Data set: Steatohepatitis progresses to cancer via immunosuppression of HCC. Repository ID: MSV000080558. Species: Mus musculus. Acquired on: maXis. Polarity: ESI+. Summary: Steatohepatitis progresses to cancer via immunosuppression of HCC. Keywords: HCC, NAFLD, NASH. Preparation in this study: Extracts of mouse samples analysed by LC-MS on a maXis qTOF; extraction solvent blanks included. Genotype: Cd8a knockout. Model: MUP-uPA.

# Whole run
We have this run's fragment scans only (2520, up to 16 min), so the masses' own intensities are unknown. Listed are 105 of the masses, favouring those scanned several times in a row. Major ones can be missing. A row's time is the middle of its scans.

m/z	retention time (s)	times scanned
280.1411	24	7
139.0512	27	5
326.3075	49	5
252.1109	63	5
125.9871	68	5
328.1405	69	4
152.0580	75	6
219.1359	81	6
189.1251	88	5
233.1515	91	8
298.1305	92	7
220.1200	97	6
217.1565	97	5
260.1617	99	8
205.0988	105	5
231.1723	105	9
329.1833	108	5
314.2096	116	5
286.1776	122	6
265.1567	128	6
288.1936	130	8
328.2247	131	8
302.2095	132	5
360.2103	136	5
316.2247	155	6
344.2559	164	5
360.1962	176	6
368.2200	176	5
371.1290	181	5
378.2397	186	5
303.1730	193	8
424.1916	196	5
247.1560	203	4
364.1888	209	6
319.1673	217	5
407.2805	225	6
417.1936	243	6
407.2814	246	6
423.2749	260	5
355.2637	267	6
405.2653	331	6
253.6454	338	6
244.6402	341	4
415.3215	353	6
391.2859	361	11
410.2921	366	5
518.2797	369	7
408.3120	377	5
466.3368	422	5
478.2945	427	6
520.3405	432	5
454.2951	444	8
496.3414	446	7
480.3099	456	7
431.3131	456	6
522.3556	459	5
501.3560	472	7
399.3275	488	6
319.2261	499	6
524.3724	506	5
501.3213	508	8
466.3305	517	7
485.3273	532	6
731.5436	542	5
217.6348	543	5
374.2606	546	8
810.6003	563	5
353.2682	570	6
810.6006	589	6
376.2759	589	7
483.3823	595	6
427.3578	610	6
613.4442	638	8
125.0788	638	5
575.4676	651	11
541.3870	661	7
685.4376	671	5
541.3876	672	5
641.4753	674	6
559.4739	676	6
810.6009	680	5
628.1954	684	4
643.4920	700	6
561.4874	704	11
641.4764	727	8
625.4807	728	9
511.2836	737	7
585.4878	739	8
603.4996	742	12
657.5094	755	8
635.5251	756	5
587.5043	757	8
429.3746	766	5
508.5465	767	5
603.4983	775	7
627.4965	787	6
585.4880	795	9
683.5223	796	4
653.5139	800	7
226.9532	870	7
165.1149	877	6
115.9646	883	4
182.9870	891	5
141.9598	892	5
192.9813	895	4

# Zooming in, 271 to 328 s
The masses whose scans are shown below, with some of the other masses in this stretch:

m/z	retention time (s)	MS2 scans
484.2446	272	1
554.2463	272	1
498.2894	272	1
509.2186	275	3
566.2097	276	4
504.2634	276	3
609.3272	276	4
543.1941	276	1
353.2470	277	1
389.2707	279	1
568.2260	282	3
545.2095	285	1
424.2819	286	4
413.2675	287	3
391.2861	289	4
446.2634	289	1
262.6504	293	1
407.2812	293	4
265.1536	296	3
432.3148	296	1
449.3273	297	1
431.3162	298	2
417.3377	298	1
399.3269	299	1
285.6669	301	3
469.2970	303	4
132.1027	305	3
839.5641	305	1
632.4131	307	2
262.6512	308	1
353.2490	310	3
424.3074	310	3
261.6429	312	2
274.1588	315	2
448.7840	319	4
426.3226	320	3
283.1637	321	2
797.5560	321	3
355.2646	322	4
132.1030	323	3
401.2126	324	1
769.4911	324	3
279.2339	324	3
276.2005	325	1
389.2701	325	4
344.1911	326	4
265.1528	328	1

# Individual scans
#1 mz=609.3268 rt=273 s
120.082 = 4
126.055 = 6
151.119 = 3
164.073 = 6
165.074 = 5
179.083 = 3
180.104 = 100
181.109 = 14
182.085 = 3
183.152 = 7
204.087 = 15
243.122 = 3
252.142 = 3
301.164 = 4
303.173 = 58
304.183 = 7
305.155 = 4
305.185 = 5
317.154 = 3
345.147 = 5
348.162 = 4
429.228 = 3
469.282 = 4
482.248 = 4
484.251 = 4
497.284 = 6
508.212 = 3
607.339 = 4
Ion C33H45N4O7+, likely [M+H]+ of C33H44N4O7; structure open. (p = 0.81). Likely class: Tetrapyrroles and derivatives. A better scan would help confirm this.
Chance of each structure for C33H44N4O7 [M+H]+:
- CCC1=C(C)C(Cc2[nH]c(Cc3[nH]c(CC4NC(=O)C(C)=C4CCO)c(C)c3CCC(=O)O)c(CCC(=O)O)c2C)NC1=O: 25%
- CC=C1C(=O)NC(Cc2[nH]c(Cc3[nH]c(=CC4NC(=O)C(C)C4CC)c(=CO)c3CCC(=O)O)c(CCC(=O)O)c2C)C1C: 3%
- CCC1C(=O)NC(Cc2[nH]c(Cc3[nH]c(C=C4NC(=O)C(C)C4CC)c(C)c3CCC(=O)O)c(CCC(=O)O)c2C)C1=CO: 3%
- not listed: 69%
Fragment ions:
- 497.284 C32H37N2O3+
- 482.248 C30H32N3O3+
- 348.162 C22H22NO3+
- 305.155 C21H21O2+
- 304.183 C20H22N3+
- 204.087 C8H14NO5+
- 183.152 C10H19N2O+
- 180.104 C10H14NO2+
- 164.073 C9H10NO2+
- 126.055 C6H8NO2+
- 120.082 C8H10N+

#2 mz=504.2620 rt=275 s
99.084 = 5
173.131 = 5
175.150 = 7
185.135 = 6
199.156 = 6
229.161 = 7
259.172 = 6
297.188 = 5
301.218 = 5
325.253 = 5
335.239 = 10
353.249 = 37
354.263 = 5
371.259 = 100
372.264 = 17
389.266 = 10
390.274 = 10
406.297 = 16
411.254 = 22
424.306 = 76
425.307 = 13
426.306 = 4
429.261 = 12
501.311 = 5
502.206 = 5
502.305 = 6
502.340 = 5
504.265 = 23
Ion formula probably C24H42NO8S+. A better scan would help confirm this. (p = 0.78).
Fragment ions:
- 504.265 precursor
- 424.306 C24H42NO5+ loss of SO3
- 411.254 C23H39O4S+ loss of CH3NO4
- 406.297 C24H40NO4+ loss of H2O4S
- 371.259 C21H39O3S+ loss of C3H3NO5
- 354.263 C20H36NO4+ loss of C4H6O4S
- 353.249 C21H37O2S+ loss of C3H5NO6
- 335.239 C21H35OS+ loss of C3H7NO7
- 297.188 C17H29O2S+
- 173.131 C13H17+

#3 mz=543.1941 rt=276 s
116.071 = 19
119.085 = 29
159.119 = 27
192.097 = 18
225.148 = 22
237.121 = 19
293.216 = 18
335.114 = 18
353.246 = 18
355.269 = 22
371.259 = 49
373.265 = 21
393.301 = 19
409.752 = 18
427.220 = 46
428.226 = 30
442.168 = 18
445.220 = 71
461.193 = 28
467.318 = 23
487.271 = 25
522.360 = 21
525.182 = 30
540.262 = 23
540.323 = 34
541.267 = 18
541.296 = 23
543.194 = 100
Losses from the precursor: H2O to 525.182, H3PO4 to 445.220. By mass alone: 116.071 C5H10NO2+.

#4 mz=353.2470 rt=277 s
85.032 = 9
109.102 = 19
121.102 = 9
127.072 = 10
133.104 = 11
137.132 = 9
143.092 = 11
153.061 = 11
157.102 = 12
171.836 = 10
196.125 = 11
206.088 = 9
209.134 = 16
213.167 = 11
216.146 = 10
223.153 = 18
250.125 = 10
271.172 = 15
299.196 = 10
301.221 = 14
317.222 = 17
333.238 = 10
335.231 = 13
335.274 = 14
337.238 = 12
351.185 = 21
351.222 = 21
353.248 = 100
Ion formula probably C24H33O2+. A better scan would help confirm this.

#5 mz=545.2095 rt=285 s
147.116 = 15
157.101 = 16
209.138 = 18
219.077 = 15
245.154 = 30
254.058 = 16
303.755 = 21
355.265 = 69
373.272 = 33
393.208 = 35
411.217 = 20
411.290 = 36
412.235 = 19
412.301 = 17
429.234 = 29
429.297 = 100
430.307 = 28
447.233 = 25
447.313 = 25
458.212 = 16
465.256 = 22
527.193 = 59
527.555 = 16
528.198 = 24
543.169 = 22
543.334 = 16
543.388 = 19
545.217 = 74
Losses from the precursor: SO3 to 465.256, H3PO4 to 447.233.

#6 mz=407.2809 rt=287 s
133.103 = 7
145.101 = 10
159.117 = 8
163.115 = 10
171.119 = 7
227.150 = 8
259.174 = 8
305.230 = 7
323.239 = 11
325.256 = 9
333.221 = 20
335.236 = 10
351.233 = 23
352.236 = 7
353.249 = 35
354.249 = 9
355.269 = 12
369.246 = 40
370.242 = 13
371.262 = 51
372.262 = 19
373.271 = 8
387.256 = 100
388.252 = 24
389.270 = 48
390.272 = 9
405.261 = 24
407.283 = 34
The ion is C24H39O5+.

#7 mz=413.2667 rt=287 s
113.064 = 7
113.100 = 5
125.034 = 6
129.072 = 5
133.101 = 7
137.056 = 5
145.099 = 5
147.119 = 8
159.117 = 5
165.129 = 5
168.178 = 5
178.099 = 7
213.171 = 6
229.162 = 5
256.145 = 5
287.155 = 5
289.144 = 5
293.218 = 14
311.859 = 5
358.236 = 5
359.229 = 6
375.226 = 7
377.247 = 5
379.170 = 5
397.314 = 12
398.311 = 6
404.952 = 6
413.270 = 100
Ion formula probably C24H38NaO4+. A better scan would help confirm this.

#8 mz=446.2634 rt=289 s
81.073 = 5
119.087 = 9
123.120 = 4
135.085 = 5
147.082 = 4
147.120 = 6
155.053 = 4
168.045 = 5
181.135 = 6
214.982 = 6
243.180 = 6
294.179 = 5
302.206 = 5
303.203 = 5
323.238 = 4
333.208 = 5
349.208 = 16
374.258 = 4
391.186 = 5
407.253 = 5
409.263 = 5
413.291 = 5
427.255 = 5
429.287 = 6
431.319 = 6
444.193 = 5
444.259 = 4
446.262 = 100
Ion formula probably C22H37N3NaO5+. Another ion of the same compound would help confirm this. (p = 0.73).
Fragment ions:
- 349.208 C17H30N2NaO4+ loss of C5H7NO
- 303.203 C16H28N2NaO2+ loss of C6H9NO3
- 294.179 C13H25N3NaO3+ loss of C9H12O2
- 181.135 C10H17N2O+
- 168.045 C11H6NO+
- 147.082 C10H11O+
- 119.087 C9H11+

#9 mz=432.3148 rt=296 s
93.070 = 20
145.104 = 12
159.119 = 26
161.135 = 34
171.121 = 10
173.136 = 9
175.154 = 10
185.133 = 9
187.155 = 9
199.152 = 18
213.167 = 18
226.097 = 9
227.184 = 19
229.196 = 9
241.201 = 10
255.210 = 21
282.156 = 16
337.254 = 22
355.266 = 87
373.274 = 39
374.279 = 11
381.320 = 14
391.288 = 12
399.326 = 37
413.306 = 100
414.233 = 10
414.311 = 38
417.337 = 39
Ion formula probably C26H42NO4+.

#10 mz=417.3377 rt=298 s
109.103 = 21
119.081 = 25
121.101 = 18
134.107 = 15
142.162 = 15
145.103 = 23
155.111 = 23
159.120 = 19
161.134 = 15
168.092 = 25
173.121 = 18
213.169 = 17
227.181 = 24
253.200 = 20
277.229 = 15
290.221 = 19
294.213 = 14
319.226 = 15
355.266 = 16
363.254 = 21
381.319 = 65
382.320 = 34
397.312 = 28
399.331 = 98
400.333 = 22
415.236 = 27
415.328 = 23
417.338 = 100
The ion is C27H45O3+.

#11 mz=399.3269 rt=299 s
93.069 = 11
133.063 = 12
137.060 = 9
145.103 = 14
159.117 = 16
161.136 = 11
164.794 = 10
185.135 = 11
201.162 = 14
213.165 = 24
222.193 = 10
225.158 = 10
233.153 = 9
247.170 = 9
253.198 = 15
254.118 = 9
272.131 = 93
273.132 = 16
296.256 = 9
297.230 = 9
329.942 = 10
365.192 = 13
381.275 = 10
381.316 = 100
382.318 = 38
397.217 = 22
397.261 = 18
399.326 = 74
Ion formula probably C27H43O2+.

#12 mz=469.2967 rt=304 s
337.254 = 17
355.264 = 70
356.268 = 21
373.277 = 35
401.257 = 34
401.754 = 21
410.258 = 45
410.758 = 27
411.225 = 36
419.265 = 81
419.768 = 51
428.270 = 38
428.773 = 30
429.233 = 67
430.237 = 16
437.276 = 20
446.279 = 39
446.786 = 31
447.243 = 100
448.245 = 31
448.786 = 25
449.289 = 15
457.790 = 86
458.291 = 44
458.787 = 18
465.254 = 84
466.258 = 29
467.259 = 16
Losses from the precursor: HF to 449.289, C5H8O4 to 337.254.

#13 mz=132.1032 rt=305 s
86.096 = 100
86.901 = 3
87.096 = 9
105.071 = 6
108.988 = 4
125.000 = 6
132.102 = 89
Ion C6H14NO2+, likely [M+H]+ of C6H13NO2; structure open. A better scan would help confirm this. (p = 0.89).
Chance of each structure for C6H13NO2 [M+H]+:
- Leucine, CC(C)CC(N)C(=O)O: 27%
- not listed: 73%
Fragment ions:
- 132.102 precursor
- 86.096 C5H12N+ loss of CH2O2

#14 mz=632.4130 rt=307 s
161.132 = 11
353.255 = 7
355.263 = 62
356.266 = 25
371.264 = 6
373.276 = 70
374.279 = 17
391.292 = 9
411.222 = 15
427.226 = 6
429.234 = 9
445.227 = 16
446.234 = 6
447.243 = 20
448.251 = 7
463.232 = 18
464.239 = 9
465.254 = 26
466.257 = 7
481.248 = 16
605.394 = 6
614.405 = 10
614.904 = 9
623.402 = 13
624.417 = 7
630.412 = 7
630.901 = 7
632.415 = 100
Ion formula probably C36H58NO8+. A better scan would help confirm this. (p = 0.52).
Fragment ions:
- 632.415 precursor
- 614.405 C36H56NO7+ loss of H2O
- 465.254 C25H37O8+ loss of C11H21N
- 463.232 C25H35O8+ loss of C11H23N
- 447.243 C25H35O7+ loss of C11H23NO
- 445.227 C25H33O7+ loss of C11H25NO
- 429.234 C25H33O6+
- 373.276 C24H37O3+
- 371.264 C24H35O3+
- 355.263 C24H35O2+
- 353.255 C17H37O7+
- 161.132 C12H17+

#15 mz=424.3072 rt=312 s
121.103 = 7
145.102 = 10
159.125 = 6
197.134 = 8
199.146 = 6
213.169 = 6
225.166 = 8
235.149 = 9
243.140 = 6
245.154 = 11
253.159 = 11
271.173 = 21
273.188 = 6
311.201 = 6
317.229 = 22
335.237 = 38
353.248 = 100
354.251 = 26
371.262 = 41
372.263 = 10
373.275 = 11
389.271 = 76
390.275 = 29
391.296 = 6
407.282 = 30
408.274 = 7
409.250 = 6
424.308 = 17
[M+NH4]+ of C24H38O5; probably 3-alpha-7-beta-12-keto, CC(CCC(=O)O)C1CCC2C3C(O)CC4CC(O)CCC4(C)C3CC(=O)C12C or a near isomer. (p = 0.87).
Chance of each structure for C24H38O5 [M+NH4]+:
- 3-alpha-7-beta-12-keto, CC(CCC(=O)O)C1CCC2C3C(O)CC4CC(O)CCC4(C)C3CC(=O)C12C: 48%
- 3alpha,12beta-Dihydroxy-11-oxo-5beta-cholan-24-oic Acid, CC(CCC(=O)O)C1CCC2C3CCC4CC(O)CCC4(C)C3C(=O)C(O)C12C: 3%
- not listed: 49%
Fragment ions:
- 424.308 precursor
- 408.274 C23H38NO5+ loss of CH4
- 407.282 C24H39O5+ loss of NH3
- 389.271 C24H37O4+ loss of H2O + NH3
- 371.262 C24H35O3+ loss of 2 H2O + NH3
- 353.248 C24H33O2+
- 335.237 C24H31O+
- 311.201 C21H27O2+
- 225.166 C17H21+
- 197.134 C15H17+
- 145.102 C11H13+
- 121.103 C9H13+

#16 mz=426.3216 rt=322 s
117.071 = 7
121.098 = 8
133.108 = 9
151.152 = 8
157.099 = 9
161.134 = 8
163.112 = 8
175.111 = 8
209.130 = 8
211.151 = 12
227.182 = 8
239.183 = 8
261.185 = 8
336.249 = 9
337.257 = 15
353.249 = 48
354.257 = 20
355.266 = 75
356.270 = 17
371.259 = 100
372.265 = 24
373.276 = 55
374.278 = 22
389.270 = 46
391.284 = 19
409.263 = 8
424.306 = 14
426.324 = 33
The ion is C24H44NO5+.

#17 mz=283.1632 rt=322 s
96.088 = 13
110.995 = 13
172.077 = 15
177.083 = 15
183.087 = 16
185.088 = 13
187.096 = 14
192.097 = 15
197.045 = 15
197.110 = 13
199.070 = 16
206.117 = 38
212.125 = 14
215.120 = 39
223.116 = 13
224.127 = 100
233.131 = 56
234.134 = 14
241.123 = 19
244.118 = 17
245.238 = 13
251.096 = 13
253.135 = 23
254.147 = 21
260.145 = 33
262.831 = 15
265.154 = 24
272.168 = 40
Ion formula probably C12H24N2NaO4+. A better scan would help confirm this.

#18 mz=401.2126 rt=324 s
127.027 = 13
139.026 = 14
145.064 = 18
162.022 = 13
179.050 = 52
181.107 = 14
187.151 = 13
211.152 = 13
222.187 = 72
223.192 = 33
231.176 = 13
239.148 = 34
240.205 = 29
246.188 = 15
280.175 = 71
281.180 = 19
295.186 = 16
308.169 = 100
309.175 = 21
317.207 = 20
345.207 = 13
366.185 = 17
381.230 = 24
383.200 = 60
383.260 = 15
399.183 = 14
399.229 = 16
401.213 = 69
Ion C19H33N2O5S+, likely [M+H]+ of C19H32N2O5S; structure open. A better scan would help confirm this. (p = 0.73).
Fragment ions:
- 401.213 precursor
- 383.200 C19H31N2O4S+ loss of H2O
- 308.169 C17H26NO2S+ loss of C2H7NO3
- 295.186 C16H27N2OS+ loss of C3H6O4
- 280.175 C16H26NOS+ loss of C3H7NO4
- 239.148 C14H23OS+ loss of C5H10N2O4
- 222.187 C14H24NO+ loss of C5H9NO4S
- 211.152 C13H23S+ loss of C6H10N2O5
- 162.022 C5H8NO3S+
- 145.064 C10H9O+

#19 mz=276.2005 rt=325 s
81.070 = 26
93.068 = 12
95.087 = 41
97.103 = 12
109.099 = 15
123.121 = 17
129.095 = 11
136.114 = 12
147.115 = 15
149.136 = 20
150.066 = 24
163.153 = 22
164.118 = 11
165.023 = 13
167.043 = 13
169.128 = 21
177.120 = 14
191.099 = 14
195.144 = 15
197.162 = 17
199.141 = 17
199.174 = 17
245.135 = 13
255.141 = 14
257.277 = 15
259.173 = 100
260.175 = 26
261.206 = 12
Losses from the precursor: NH3 to 259.173. By mass alone: 136.114 C9H14N+, 97.103 C7H13+, 95.087 C7H11+.

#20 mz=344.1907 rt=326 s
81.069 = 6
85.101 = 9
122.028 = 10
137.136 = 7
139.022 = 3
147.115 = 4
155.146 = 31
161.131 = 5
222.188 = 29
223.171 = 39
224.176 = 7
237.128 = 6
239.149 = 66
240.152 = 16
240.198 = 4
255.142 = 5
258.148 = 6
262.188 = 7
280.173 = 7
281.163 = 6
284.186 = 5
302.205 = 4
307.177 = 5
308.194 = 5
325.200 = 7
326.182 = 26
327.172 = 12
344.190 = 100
Ion C17H30NO4S+, likely [M+H]+ of C17H29NO4S; structure open. (p = 0.78).
Fragment ions:
- 344.190 precursor
- 326.182 C17H28NO3S+ loss of H2O
- 284.186 C15H26NO4+ loss of C2H4S
- 280.173 C16H26NOS+ loss of CH2O2 + H2O
- 258.148 C16H20NO2+
- 255.142 C14H23O2S+ loss of C3H7NO2
- 240.198 C14H26NO2+ loss of C3H4O2S
- 239.149 C14H23OS+ loss of C3H7NO3
- 223.171 C14H23O2+ loss of C3H7NO2S
- 222.188 C14H24NO+ loss of C3H6O3S
- 161.131 C12H17+ loss of C5H13NO4S
- 139.022 C7H7OS+
- 122.028 C3H8NO2S+
- 85.101 C6H13+
- 81.069 C6H9+

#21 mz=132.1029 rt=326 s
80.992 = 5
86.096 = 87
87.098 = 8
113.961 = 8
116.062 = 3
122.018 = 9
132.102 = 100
[M+H]+ of C6H13NO2; a weak lead is Leucine, CC(C)CC(N)C(=O)O or something close to it. (p = 0.61). Likely class: Carboxylic acids and derivatives.
Fragment ions:
- 132.102 precursor
- 86.096 C5H12N+ loss of CH2O2

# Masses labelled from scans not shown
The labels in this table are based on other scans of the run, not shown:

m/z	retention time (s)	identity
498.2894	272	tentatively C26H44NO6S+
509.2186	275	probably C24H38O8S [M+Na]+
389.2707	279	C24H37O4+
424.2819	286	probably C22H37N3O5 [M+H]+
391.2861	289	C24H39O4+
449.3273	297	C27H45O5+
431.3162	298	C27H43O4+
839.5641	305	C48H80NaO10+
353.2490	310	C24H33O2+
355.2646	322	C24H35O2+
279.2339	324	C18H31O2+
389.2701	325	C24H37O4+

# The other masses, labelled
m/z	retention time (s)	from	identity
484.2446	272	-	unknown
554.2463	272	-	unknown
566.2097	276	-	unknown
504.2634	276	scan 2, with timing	probably [M+NH4]+ of the molecule that gives 509.2186 (C24H38O8S)
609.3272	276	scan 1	probably C33H44N4O7 [M+H]+
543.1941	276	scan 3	unknown
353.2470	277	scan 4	tentatively C24H33O2+
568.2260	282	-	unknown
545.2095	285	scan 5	unknown
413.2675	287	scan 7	tentatively C24H38NaO4+
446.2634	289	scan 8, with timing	probably [M+Na]+ of the molecule that gives 424.2819 (C22H37N3O5)
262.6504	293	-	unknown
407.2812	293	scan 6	probably C24H39O5+
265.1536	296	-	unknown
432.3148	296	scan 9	tentatively C26H42NO4+
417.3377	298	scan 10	probably C27H45O3+
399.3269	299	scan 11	tentatively C27H43O2+
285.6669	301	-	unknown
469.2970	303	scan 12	unknown
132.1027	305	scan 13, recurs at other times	probably C6H13NO2 [M+H]+ (perhaps background, or a peak's tail)
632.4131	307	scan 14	tentatively C36H58NO8+
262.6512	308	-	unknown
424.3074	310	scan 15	likely 3-alpha-7-beta-12-keto or an isomer, C24H38O5 [M+NH4]+
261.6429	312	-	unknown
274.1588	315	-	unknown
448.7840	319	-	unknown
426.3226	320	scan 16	probably C24H44NO5+
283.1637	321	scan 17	tentatively C12H24N2NaO4+
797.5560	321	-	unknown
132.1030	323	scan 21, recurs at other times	tentatively Leucine or an isomer, C6H13NO2 [M+H]+ (perhaps background, or a peak's tail)
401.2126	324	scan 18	probably C19H32N2O5S [M+H]+
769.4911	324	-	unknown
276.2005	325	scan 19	unknown
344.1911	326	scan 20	probably C17H29NO4S [M+H]+
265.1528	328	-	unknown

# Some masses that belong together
- At 275 s, 2 masses probably come from one molecule, C24H38O8S: 509.2186 [M+Na]+ and 504.2634 [M+NH4]+.
- At 286 s, 2 masses probably come from one molecule, C22H37N3O5: 424.2819 [M+H]+ and 446.2634 [M+Na]+.